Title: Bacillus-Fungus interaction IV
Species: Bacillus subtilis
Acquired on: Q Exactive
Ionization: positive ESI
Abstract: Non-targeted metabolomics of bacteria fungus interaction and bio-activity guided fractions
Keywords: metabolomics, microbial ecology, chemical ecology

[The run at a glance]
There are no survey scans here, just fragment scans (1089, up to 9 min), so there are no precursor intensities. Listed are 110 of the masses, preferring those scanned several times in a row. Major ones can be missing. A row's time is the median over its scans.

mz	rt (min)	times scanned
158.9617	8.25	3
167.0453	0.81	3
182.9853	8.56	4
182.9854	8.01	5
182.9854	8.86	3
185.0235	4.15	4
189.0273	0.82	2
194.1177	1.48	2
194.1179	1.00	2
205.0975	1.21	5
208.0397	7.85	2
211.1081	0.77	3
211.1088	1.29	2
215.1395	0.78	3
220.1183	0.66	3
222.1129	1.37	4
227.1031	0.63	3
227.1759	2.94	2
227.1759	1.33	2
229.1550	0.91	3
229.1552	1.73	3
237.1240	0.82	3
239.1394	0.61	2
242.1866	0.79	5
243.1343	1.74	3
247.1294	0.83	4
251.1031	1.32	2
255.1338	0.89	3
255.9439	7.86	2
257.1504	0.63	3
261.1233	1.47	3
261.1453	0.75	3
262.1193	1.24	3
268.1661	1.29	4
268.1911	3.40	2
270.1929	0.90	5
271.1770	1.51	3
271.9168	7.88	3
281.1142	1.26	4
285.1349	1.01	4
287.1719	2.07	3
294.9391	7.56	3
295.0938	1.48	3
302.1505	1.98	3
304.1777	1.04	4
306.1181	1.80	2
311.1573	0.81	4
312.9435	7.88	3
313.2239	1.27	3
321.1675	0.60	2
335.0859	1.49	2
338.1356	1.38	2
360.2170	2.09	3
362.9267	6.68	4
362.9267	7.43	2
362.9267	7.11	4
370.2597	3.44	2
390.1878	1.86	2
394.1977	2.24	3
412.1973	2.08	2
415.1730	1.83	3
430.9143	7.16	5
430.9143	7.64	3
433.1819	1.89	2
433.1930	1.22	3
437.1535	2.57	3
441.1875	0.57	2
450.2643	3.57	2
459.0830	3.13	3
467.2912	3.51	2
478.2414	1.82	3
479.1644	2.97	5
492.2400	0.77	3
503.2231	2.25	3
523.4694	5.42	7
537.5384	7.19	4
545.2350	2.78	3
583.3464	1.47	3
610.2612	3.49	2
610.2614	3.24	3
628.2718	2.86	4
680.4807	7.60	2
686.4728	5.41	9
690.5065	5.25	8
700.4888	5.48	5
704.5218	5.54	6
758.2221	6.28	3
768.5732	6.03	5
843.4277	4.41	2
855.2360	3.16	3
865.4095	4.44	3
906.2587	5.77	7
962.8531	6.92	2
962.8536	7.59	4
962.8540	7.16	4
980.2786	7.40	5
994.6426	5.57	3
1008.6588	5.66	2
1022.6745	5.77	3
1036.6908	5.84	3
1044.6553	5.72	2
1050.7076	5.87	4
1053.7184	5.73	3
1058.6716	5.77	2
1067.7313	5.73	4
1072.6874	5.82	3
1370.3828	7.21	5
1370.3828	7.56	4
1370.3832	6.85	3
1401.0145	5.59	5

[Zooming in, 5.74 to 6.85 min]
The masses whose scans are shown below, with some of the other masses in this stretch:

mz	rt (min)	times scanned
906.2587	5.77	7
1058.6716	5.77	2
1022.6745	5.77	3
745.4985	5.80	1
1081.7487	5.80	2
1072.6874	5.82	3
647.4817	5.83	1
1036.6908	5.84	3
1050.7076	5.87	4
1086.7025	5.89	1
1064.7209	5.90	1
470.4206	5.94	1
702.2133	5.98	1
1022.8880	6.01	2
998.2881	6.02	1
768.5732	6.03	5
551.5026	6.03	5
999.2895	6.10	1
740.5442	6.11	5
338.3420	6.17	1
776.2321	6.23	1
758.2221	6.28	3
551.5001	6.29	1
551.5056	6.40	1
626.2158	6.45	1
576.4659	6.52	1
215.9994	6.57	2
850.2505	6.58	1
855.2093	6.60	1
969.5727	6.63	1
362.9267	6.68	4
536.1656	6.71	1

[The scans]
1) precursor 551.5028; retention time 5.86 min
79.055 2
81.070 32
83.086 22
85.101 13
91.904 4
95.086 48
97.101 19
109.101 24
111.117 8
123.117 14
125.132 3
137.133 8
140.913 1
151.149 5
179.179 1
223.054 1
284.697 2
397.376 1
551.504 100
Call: Ion formula probably C35H67O4+.
Peaks: 551.504 C35H67O4+ (precursor); 151.149 C11H19+; 137.133 C10H17+; 125.132 C9H17+; 123.117 C9H15+; 111.117 C8H15+; 109.101 C8H13+; 97.101 C7H13+; 95.086 C7H11+; 85.101 C6H13+; 83.086 C6H11+; 81.070 C6H9+

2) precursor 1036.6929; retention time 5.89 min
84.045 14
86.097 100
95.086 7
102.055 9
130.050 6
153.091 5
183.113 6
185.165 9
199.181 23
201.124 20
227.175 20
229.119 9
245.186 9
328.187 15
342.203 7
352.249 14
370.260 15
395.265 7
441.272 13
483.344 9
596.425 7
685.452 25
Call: Likely formula C53H93N7O13 ([M+H]+, ion C53H94N7O13+). Likely class: Peptidomimetics.
Peaks: 441.272 C21H37N4O6+; 328.187 C15H26N3O5+; 245.186 C12H25N2O3+; 229.119 C10H17N2O4+; 227.175 C12H23N2O2+; 201.124 C9H17N2O3+; 199.181 C11H23N2O+; 185.165 C10H21N2O+; 183.113 C9H15N2O2+; 153.091 C9H13O2+; 130.050 C5H8NO3+; 102.055 C4H8NO2+; 95.086 C7H11+; 86.097 C5H12N+; 84.045 C4H6NO+

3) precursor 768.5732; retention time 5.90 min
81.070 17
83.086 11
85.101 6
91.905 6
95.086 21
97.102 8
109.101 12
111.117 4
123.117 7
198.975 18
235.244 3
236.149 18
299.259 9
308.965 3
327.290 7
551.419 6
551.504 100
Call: By mass alone: 123.117 C9H15+, 109.101 C8H13+, 97.102 C7H13+, 95.086 C7H11+, 85.101 C6H13+, 83.086 C6H11+, 81.070 C6H9+. No confident formula. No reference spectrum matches.

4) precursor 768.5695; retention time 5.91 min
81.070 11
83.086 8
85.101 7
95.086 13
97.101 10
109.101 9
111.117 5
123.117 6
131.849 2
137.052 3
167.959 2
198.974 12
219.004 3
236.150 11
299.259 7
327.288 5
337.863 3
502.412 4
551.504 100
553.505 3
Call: By mass alone: 123.117 C9H15+, 109.101 C8H13+, 97.101 C7H13+, 95.086 C7H11+, 85.101 C6H13+, 83.086 C6H11+, 81.070 C6H9+. No confident formula. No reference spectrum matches.

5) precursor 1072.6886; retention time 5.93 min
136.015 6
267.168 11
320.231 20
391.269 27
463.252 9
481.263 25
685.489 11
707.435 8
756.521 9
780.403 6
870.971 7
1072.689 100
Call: Likely formula C54H95N7O13 ([M+Na]+, ion C54H95N7NaO13+). Likely class: Peptidomimetics.
Ranked candidates for C54H95N7O13 [M+Na]+: Surfactin D, CC(C)CCCCCCCCCCC1CC(=O)NC(CCC(=O)O)C(=O)NC(CC(C)C)C(=O)NC(CC(C)C)C(=O)NC(C(C)C)C(=O)NC(CC(=O)O)C(=O)NC(CC(C)C)C(=O)NC(CC(C)C)C(=O)O1, p=0.06; CCC(C)CCCCCCCCC1CC(=O)NC(CCC(=O)OC)C(=O)NC(CC(C)C)C(=O)NC(CC(C)C)C(=O)NC(C(C)C)C(=O)NC(CC(=O)O)C(=O)NC(CC(C)C)C(=O)NC(CC(C)C)C(=O)O1, p=0.05; none of these, p=0.89
Peaks: 1072.689 C54H95N7NaO13+ (precursor); 267.168 C12H24N2NaO3+

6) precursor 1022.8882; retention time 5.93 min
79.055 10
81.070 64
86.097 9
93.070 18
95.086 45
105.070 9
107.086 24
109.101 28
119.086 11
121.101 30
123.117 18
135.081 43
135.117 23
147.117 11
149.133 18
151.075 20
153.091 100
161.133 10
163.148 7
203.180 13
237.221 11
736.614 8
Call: By mass alone: 163.148 C12H19+, 161.133 C12H17+, 149.133 C11H17+, 147.117 C11H15+, 135.117 C10H15+, 135.081 C9H11O+, 123.117 C9H15+, 121.101 C9H13+, 119.086 C9H11+, 109.101 C8H13+, 107.086 C8H11+, 105.070 C8H9+, 95.086 C7H11+, 93.070 C7H9+, 86.097 C5H12N+, 81.070 C6H9+, 79.055 C6H7+. No confident formula. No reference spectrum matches.

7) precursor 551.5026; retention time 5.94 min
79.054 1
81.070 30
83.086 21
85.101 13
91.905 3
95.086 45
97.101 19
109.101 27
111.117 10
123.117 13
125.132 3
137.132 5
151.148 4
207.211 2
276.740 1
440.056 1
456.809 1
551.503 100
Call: Ion formula probably C35H67O4+.
Peaks: 551.503 C35H67O4+ (precursor); 207.211 C15H27+; 151.148 C11H19+; 137.132 C10H17+; 125.132 C9H17+; 123.117 C9H15+; 111.117 C8H15+; 109.101 C8H13+; 97.101 C7H13+; 95.086 C7H11+; 85.101 C6H13+; 83.086 C6H11+; 81.070 C6H9+

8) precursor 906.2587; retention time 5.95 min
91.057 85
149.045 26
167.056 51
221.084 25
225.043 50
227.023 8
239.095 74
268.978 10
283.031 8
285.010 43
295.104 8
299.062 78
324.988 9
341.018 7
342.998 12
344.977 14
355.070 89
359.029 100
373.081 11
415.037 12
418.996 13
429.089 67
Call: Reads as siloxane background ion.

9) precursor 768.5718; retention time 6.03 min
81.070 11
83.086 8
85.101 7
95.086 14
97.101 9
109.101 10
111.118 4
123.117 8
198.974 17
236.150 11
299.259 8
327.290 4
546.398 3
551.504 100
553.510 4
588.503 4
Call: By mass alone: 123.117 C9H15+, 109.101 C8H13+, 97.101 C7H13+, 95.086 C7H11+, 85.101 C6H13+, 83.086 C6H11+, 81.070 C6H9+. No confident formula. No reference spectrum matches.

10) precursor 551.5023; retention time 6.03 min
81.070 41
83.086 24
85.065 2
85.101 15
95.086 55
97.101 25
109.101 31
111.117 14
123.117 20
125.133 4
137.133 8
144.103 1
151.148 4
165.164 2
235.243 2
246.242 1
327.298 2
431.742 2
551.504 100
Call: Ion formula probably C35H67O4+. Likely class: Glycerolipids.
Peaks: 551.504 C35H67O4+ (precursor); 151.148 C11H19+; 137.133 C10H17+; 125.133 C9H17+; 123.117 C9H15+; 111.117 C8H15+; 109.101 C8H13+; 97.101 C7H13+; 95.086 C7H11+; 85.101 C6H13+; 85.065 C5H9O+; 83.086 C6H11+; 81.070 C6H9+

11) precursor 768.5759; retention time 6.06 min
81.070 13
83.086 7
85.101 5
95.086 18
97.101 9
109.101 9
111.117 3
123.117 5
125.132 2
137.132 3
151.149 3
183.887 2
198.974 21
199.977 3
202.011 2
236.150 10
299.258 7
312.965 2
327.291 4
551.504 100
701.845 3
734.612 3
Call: By mass alone: 123.117 C9H15+, 109.101 C8H13+, 97.101 C7H13+, 95.086 C7H11+, 83.086 C6H11+, 81.070 C6H9+. No confident formula. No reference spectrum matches.

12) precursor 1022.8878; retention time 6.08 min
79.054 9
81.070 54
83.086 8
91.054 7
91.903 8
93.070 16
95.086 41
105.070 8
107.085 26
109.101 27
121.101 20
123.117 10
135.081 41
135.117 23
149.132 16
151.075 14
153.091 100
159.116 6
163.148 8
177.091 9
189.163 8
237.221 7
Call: By mass alone: 163.148 C12H19+, 149.132 C11H17+, 135.117 C10H15+, 135.081 C9H11O+, 123.117 C9H15+, 121.101 C9H13+, 109.101 C8H13+, 107.085 C8H11+, 105.070 C8H9+, 95.086 C7H11+, 93.070 C7H9+, 91.054 C7H7+, 83.086 C6H11+, 81.070 C6H9+, 79.054 C6H7+. No confident formula. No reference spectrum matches.

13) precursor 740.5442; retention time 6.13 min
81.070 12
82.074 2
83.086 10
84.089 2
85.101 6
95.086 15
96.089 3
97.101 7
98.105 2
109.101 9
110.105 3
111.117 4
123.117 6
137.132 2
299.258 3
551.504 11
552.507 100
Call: The ion is C38H79NO10P+. This ion alone may not settle the call.

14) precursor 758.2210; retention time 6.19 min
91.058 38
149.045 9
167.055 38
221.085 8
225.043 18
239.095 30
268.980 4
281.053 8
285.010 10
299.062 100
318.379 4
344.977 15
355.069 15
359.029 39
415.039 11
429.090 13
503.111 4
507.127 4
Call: Reads as siloxane background ion.

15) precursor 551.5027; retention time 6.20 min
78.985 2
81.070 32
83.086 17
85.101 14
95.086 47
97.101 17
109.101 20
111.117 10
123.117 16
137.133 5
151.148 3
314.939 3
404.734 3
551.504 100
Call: Ion formula probably C35H67O4+. Likely class: Glycerolipids.
Peaks: 551.504 C35H67O4+ (precursor); 151.148 C11H19+; 137.133 C10H17+; 123.117 C9H15+; 111.117 C8H15+; 109.101 C8H13+; 97.101 C7H13+; 95.086 C7H11+; 85.101 C6H13+; 83.086 C6H11+; 81.070 C6H9+

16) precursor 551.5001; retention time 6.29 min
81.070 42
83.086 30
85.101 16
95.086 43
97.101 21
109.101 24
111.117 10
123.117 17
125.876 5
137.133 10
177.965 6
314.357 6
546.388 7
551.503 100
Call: By mass alone: 137.133 C10H17+, 123.117 C9H15+, 111.117 C8H15+, 109.101 C8H13+, 97.101 C7H13+, 95.086 C7H11+, 85.101 C6H13+, 83.086 C6H11+, 81.070 C6H9+. No confident formula. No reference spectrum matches.

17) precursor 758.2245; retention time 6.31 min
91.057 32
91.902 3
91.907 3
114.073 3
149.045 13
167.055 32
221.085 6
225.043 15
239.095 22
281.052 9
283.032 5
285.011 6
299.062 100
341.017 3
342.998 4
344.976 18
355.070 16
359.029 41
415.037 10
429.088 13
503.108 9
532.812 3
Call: Reads as siloxane background ion.

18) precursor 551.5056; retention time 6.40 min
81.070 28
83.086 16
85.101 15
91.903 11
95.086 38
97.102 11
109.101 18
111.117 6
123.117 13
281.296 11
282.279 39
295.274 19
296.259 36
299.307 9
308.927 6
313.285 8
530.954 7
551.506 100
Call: Ion formula probably C35H67O4+.
Peaks: 551.506 C35H67O4+ (precursor); 123.117 C9H15+; 111.117 C8H15+; 109.101 C8H13+; 97.102 C7H13+; 95.086 C7H11+; 85.101 C6H13+; 83.086 C6H11+; 81.070 C6H9+

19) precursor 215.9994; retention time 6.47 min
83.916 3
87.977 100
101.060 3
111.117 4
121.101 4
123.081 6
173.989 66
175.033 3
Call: Losses from the precursor: C2H2O to 173.989. No confident formula. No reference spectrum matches.

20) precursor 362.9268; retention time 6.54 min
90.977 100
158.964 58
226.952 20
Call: Reads as salt cluster ion.

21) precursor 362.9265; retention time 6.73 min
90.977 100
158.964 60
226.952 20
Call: Reads as salt cluster ion.

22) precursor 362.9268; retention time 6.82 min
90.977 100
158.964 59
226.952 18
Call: Reads as salt cluster ion.

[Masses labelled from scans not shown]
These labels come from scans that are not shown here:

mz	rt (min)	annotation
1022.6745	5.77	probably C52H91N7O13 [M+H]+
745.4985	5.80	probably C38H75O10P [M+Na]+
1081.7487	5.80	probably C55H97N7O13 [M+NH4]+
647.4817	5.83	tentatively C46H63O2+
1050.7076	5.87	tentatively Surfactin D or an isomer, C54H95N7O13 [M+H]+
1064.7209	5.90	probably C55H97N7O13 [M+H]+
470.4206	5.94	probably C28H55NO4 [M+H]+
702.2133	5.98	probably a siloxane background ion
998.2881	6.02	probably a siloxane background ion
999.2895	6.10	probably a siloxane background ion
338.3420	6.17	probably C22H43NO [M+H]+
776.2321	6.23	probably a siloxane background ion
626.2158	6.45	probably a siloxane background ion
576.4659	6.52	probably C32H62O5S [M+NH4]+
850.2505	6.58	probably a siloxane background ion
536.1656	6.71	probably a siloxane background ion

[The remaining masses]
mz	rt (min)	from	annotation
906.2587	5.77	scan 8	probably a siloxane background ion
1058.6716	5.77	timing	probably [M+Na]+ of the molecule that gives 1036.6908 (C53H93N7O13)
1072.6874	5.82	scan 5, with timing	probably [M+Na]+ of the molecule that gives 1050.7076 (tentatively Surfactin D or an isomer)
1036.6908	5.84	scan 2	probably C53H93N7O13 [M+H]+
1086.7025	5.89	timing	probably [M+Na]+ of the molecule that gives 1064.7209 (C55H97N7O13)
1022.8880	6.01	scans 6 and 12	no label
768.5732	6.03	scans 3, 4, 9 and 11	no label
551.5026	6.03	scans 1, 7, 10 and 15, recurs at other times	tentatively C35H67O4+ (perhaps background, or a peak's tail)
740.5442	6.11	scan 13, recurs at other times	probably C38H79NO10P+ (perhaps background, or a peak's tail)
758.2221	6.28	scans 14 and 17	probably a siloxane background ion
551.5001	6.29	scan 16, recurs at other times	no label (perhaps background, or a peak's tail)
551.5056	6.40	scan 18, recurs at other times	tentatively C35H67O4+ (perhaps background, or a peak's tail)
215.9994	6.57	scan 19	no label
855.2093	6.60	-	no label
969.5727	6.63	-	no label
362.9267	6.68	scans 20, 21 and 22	probably a salt cluster ion

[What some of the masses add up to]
- At 5.84 min, 2 masses probably come from one molecule, C53H93N7O13: 1036.6908 [M+H]+ and 1058.6716 [M+Na]+.
- At 5.87 min, 2 masses probably come from one molecule, tentatively Surfactin D or an isomer (C54H95N7O13): 1050.7076 [M+H]+ and 1072.6874 [M+Na]+.
- At 5.90 min, 2 masses probably come from one molecule, C55H97N7O13: 1064.7209 [M+H]+ and 1086.7025 [M+Na]+.